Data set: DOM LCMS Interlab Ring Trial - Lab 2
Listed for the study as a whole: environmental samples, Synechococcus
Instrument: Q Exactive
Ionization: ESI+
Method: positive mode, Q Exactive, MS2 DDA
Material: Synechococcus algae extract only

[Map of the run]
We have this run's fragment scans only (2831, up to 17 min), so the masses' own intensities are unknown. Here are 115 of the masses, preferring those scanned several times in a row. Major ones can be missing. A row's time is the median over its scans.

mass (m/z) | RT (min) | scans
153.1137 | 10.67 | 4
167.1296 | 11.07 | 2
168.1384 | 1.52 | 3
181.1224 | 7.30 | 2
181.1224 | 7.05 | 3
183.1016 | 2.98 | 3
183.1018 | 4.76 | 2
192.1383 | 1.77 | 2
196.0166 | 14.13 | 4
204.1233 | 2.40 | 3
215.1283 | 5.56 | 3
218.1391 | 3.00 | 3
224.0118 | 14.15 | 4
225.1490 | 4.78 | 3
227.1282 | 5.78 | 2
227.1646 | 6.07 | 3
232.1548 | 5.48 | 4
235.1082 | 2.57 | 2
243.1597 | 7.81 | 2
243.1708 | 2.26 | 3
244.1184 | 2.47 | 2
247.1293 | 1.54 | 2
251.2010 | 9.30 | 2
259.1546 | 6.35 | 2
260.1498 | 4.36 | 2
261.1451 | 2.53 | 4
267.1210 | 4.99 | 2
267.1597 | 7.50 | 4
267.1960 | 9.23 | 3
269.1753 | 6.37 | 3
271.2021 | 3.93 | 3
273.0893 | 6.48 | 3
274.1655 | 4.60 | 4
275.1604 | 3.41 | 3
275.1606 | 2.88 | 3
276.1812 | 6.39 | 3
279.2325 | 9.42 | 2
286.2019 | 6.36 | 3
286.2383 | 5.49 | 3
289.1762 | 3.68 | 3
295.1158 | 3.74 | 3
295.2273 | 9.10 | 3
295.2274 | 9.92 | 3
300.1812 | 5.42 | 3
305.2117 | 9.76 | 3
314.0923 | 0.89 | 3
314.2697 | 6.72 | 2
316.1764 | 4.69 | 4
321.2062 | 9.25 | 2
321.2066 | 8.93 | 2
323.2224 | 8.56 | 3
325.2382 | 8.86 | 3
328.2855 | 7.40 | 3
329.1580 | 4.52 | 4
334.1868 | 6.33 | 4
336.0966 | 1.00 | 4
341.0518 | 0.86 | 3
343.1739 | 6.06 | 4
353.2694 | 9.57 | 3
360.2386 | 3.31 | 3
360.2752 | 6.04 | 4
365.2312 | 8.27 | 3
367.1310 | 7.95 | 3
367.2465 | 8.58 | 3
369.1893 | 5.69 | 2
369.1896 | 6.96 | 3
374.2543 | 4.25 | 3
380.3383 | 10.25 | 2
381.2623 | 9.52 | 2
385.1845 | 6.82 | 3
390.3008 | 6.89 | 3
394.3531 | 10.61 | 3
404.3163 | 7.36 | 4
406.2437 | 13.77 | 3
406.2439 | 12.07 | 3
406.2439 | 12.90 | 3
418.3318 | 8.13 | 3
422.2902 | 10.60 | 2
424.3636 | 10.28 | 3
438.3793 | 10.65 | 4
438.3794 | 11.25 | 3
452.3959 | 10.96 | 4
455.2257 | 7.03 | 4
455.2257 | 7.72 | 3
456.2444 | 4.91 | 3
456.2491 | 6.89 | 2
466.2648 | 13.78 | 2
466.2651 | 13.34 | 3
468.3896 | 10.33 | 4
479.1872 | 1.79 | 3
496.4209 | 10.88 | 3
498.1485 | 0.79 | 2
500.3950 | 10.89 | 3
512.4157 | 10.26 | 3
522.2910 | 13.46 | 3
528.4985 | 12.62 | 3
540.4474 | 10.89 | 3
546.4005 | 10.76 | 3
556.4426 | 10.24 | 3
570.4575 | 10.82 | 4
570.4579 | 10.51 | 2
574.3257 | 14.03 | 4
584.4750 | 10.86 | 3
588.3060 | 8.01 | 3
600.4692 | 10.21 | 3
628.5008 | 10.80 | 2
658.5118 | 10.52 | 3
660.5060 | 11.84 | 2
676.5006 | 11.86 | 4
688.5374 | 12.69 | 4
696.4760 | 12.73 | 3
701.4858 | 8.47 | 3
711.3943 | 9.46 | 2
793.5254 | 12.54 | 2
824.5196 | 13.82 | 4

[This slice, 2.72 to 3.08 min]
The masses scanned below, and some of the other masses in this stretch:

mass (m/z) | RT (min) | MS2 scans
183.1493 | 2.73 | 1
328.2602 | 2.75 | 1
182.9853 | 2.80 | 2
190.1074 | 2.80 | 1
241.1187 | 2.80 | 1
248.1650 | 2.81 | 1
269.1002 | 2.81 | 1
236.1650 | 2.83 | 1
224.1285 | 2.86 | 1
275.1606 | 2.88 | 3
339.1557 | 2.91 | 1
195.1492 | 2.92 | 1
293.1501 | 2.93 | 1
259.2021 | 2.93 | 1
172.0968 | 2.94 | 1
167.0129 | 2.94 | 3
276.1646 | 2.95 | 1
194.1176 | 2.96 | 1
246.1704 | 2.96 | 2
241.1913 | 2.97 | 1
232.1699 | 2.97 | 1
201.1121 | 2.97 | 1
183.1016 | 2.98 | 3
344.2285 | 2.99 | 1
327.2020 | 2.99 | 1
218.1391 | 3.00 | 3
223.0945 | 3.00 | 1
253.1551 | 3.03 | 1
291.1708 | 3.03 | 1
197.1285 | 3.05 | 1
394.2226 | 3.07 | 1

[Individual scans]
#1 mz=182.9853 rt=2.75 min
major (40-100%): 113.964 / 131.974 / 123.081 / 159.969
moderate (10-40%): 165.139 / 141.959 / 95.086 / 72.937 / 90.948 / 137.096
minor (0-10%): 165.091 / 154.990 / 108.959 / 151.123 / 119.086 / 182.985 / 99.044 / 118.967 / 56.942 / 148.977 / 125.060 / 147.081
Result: Likely inorganic or metal-containing ion.

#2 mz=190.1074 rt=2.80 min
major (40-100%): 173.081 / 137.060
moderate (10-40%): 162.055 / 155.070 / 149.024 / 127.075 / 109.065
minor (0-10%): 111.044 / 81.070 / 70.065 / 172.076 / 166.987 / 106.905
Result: Ion C8H16NO4+, likely [M+NH4]+ of C8H12O4; structure open.
Peak assignments: 173.081: C8H13O4+; 155.070: C8H11O3+; 137.060: C8H9O2+; 127.075: C7H11O2+; 111.044: C6H7O2+; 109.065: C7H9O+; 81.070: C6H9+

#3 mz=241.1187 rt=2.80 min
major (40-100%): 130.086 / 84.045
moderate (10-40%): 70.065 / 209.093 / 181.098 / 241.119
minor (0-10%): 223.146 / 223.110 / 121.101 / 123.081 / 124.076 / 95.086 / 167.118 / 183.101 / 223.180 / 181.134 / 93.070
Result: The ion is C11H17N2O4+. Class: Carboxylic acids and derivatives.
Peak assignments: 241.119: precursor; 209.093: C10H13N2O3+; 181.098: C9H13N2O2+; 130.086: C6H12NO2+; 124.076: C7H10NO+; 84.045: C4H6NO+; 70.065: C4H8N+
Possible structures for C11H16N2O4 [M+H]+ (probability): COC(=O)C1CCCN1C(=O)C1CCC(=O)N1 (in silico) (0.13); none of these (0.87)

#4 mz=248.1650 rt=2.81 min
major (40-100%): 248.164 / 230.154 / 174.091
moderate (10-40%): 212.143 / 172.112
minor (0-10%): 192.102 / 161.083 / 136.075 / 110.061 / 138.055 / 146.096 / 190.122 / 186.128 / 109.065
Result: Ion C15H22NO2+, likely [M+H]+ of C15H21NO2; structure open.
Peak assignments: 248.164: precursor; 230.154: C15H20NO+; 212.143: C15H18N+; 192.102: C11H14NO2+; 190.122: C12H16NO+; 174.091: C11H12NO+; 172.112: C12H14N+; 146.096: C10H12N+; 138.055: C7H8NO2+; 136.075: C8H10NO+; 110.061: C6H8NO+
Possible structures for C15H21NO2 [M+H]+ (probability): Cc1cccc(C(=O)C2CC(C)(C)OC2(C)C)n1 (0.05); Cc1ccnc(C(=O)C2CC(C)(C)OC2(C)C)c1 (0.05); none of these (0.90)

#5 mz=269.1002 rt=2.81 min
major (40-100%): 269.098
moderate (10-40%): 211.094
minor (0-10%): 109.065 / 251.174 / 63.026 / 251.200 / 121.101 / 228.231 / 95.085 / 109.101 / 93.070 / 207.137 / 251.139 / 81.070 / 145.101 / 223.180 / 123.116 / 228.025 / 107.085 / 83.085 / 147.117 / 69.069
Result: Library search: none. No formula scored well. By mass alone: 109.101 C8H13+, 109.065 C7H9O+, 107.085 C8H11+, 95.085 C7H11+, 93.070 C7H9+, 83.085 C6H11+, 81.070 C6H9+, 69.069 C5H9+.

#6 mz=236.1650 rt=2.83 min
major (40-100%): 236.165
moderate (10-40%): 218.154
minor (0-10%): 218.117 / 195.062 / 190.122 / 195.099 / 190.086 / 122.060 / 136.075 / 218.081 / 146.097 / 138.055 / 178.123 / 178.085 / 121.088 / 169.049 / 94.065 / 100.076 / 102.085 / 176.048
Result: The ion is C14H22NO2+.
Peak assignments: 236.165: precursor; 218.154: C14H20NO+; 190.122: C12H16NO+; 178.123: C11H16NO+; 146.097: C10H12N+; 138.055: C7H8NO2+; 136.075: C8H10NO+; 122.060: C7H8NO+; 100.076: C5H10NO+; 94.065: C6H8N+

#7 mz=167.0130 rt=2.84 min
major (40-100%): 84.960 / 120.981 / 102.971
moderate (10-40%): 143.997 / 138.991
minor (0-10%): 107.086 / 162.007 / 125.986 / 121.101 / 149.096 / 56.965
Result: Likely inorganic or metal-containing ion.

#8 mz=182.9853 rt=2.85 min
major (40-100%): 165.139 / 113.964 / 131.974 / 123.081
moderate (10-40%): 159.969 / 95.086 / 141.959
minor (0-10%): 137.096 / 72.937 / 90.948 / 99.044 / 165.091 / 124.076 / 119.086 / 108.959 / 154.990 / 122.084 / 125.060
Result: Likely inorganic or metal-containing ion.

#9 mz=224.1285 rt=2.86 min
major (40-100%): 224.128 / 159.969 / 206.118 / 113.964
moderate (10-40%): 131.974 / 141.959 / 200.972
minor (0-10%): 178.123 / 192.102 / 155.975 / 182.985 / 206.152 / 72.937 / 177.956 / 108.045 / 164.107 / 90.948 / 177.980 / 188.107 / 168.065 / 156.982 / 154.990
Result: Best ion formula, uncertain: C12H18NO3+. Some main peaks are unassigned, so the spectrum may be mixed.

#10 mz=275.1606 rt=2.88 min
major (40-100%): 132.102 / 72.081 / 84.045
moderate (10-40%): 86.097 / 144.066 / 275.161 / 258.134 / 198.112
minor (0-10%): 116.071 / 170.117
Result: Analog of gamma-Glutamylleucine (CC(C)CC(N=C(O)CCC(N)C(=O)O)C(=O)O); mass difference +14.0157, +CH2. 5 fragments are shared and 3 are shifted. Formula C12H22N2O5, [M+H]+. Likely change: one more CH2 (methylated form or homolog). The link is tentative.
Peak assignments: 275.161: precursor; 258.134: C12H20NO5+; 198.112: C10H16NO3+; 170.117: C9H16NO2+; 144.066: C6H10NO3+; 132.102: C6H14NO2+; 116.071: C5H10NO2+; 86.097: C5H12N+; 84.045: C4H6NO+

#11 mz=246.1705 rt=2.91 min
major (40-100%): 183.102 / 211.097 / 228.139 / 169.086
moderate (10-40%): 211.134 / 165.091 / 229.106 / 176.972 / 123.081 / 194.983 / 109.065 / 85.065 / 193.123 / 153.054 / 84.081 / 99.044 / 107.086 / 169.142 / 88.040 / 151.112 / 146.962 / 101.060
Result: The ion is C12H24NO4+.
Peak assignments: 211.134: C12H19O3+; 193.123: C12H17O2+; 183.102: C10H15O3+; 169.086: C9H13O3+; 165.091: C10H13O2+; 151.112: C10H15O+; 109.065: C7H9O+; 107.086: C8H11+; 101.060: C5H9O2+; 99.044: C5H7O2+; 88.040: C3H6NO2+; 85.065: C5H9O+; 84.081: C5H10N+

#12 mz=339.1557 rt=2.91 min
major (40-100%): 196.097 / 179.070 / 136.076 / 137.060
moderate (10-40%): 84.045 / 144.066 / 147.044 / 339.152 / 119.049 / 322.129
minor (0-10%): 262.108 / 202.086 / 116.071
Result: The ion is C16H23N2O6+. Class: Carboxylic acids and derivatives.
Peak assignments: 339.152: precursor; 322.129: C16H20NO6+; 262.108: C14H16NO4+; 202.086: C12H12NO2+; 196.097: C10H14NO3+; 179.070: C10H11O3+; 147.044: C9H7O2+; 144.066: C6H10NO3+; 137.060: C8H9O2+; 136.076: C8H10NO+; 119.049: C8H7O+; 116.071: C5H10NO2+; 84.045: C4H6NO+

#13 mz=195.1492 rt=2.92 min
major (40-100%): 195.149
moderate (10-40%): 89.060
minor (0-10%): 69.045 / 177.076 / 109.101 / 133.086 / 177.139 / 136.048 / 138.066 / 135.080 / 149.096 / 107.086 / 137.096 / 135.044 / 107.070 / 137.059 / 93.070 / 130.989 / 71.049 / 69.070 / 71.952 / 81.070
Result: Best ion formula, uncertain: C11H19N2O+.

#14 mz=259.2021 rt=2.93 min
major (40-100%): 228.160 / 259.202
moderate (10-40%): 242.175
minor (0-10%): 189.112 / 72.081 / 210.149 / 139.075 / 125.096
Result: Ion C13H27N2O3+, likely [M+H]+ of C13H26N2O3; structure open.
Peak assignments: 259.202: precursor; 242.175: C13H24NO3+; 228.160: C12H22NO3+; 210.149: C12H20NO2+; 72.081: C4H10N+

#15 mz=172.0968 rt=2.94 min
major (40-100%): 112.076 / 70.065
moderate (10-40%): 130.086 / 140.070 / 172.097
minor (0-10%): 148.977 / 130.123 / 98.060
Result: The ion is C8H14NO3+.
Peak assignments: 172.097: precursor; 140.070: C7H10NO2+; 130.086: C6H12NO2+; 112.076: C6H10NO+; 70.065: C4H8N+

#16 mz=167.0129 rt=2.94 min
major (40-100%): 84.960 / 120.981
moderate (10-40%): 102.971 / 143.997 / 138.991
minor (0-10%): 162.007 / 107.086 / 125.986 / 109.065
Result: Likely inorganic or metal-containing ion.

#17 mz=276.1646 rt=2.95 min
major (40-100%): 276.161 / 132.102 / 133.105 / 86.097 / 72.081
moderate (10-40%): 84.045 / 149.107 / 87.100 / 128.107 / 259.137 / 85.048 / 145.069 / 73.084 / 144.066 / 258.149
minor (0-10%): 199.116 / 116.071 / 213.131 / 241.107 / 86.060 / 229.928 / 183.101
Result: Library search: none. No formula scored well. Neutral losses: NH3 to 259.137. By mass alone: 144.066 C6H10NO3+, 132.102 C6H14NO2+, 128.107 C7H14NO+, 116.071 C5H10NO2+, 86.097 C5H12N+, 86.060 C4H8NO+, 84.045 C4H6NO+, 72.081 C4H10N+. Often a marker: 86.097 (leucine or isoleucine immonium), 84.045 (glutamate or glutamine fragment); isomers are possible.

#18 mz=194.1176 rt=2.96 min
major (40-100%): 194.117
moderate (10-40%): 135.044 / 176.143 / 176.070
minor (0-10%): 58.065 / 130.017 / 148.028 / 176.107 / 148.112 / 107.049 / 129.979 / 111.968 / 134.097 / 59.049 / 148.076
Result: Ion C11H16NO2+, likely [M+H]+ of C11H15NO2; structure open.
Peak assignments: 194.117: precursor; 176.107: C11H14NO+; 148.112: C10H14N+; 135.044: C8H7O2+; 134.097: C9H12N+; 107.049: C7H7O+; 59.049: C3H7O+; 58.065: C3H8N+

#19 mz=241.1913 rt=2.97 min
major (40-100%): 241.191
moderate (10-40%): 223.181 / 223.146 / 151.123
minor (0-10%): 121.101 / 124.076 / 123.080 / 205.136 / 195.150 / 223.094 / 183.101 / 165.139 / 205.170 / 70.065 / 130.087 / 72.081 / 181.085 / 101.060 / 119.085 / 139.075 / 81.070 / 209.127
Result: Best ion formula, uncertain: C13H25N2O2+.
Peak assignments: 241.191: precursor; 223.181: C13H23N2O+; 205.170: C13H21N2+; 195.150: C11H19N2O+; 165.139: C10H17N2+; 151.123: C9H15N2+; 139.075: C8H11O2+; 130.087: C6H12NO2+; 124.076: C7H10NO+; 119.085: C9H11+; 101.060: C5H9O2+; 81.070: C6H9+; 72.081: C4H10N+; 70.065: C4H8N+

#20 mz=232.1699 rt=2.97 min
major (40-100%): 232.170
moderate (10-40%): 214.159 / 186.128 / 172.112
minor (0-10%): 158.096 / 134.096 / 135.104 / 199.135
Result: Ion C15H22NO+, likely [M+H]+ of C15H21NO; structure open.
Peak assignments: 232.170: precursor; 214.159: C15H20N+; 186.128: C13H16N+; 172.112: C12H14N+; 158.096: C11H12N+; 134.096: C9H12N+

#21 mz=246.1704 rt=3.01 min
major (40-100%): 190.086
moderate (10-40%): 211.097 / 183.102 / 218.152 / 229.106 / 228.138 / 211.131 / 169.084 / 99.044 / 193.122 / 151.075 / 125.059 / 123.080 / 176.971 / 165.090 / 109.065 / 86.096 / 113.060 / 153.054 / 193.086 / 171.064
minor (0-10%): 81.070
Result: Best ion formula, uncertain: C12H24NO4+.

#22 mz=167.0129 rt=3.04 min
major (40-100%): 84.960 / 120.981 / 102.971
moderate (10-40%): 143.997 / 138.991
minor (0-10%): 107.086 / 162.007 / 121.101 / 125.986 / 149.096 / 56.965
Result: Likely inorganic or metal-containing ion.

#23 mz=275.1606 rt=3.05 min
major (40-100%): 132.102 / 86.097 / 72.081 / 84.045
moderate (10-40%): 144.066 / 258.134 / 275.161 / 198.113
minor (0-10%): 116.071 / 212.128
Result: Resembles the [M+H]+ spectrum of gamma-Glutamylleucine (CC(C)CC(N=C(O)CCC(N)C(=O)O)C(=O)O, m/z 261.1445); the precursor differs by +CH2. (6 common, 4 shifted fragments) Ion C12H23N2O5+, neutral C12H22N2O5. Reads as one more CH2 (methylated form or homolog). The formula is firmer than the structure.
Peak assignments: 275.161: precursor; 258.134: C12H20NO5+; 212.128: C11H18NO3+; 198.113: C10H16NO3+; 144.066: C6H10NO3+; 132.102: C6H14NO2+; 116.071: C5H10NO2+; 86.097: C5H12N+; 84.045: C4H6NO+

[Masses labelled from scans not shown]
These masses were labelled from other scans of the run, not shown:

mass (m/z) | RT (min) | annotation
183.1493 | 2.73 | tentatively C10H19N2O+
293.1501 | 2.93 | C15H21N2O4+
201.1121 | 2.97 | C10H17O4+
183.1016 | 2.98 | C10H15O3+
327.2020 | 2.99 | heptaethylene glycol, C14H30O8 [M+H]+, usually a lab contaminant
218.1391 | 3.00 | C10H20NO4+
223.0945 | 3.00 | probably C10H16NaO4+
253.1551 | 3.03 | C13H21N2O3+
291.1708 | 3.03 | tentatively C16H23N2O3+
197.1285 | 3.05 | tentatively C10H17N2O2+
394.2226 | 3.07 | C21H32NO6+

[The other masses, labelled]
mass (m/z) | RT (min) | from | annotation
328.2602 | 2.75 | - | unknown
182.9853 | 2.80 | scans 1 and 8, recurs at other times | probably an inorganic or metal-containing ion (perhaps background, or a peak's tail)
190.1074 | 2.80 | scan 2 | probably C8H12O4 [M+NH4]+
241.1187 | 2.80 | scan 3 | C11H17N2O4+
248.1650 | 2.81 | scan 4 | probably C15H21NO2 [M+H]+
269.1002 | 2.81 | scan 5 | unknown
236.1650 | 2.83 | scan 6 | C14H22NO2+
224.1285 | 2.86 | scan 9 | tentatively C12H18NO3+ (the spectrum may be mixed)
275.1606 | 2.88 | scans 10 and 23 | probably C12H22N2O5 [M+H]+
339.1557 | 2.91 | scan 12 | C16H23N2O6+
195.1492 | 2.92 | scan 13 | tentatively C11H19N2O+
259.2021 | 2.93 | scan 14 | probably C13H26N2O3 [M+H]+
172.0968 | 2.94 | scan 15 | C8H14NO3+
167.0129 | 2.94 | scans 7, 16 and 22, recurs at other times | probably an inorganic or metal-containing ion (perhaps background, or a peak's tail)
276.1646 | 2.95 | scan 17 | unknown
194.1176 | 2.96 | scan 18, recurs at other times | probably C11H15NO2 [M+H]+ (perhaps background, or a peak's tail)
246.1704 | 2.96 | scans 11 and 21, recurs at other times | C12H24NO4+ (perhaps background, or a peak's tail)
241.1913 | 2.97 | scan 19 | tentatively C13H25N2O2+
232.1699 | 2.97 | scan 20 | probably C15H21NO [M+H]+
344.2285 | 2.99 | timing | probably [M+NH4]+ of the molecule that gives 327.2020 (heptaethylene glycol), usually a lab contaminant

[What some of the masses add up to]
- At 2.99 min, 2 masses probably come from one molecule, heptaethylene glycol (C14H30O8), usually a lab contaminant: 327.2020 [M+H]+ and 344.2285 [M+NH4]+.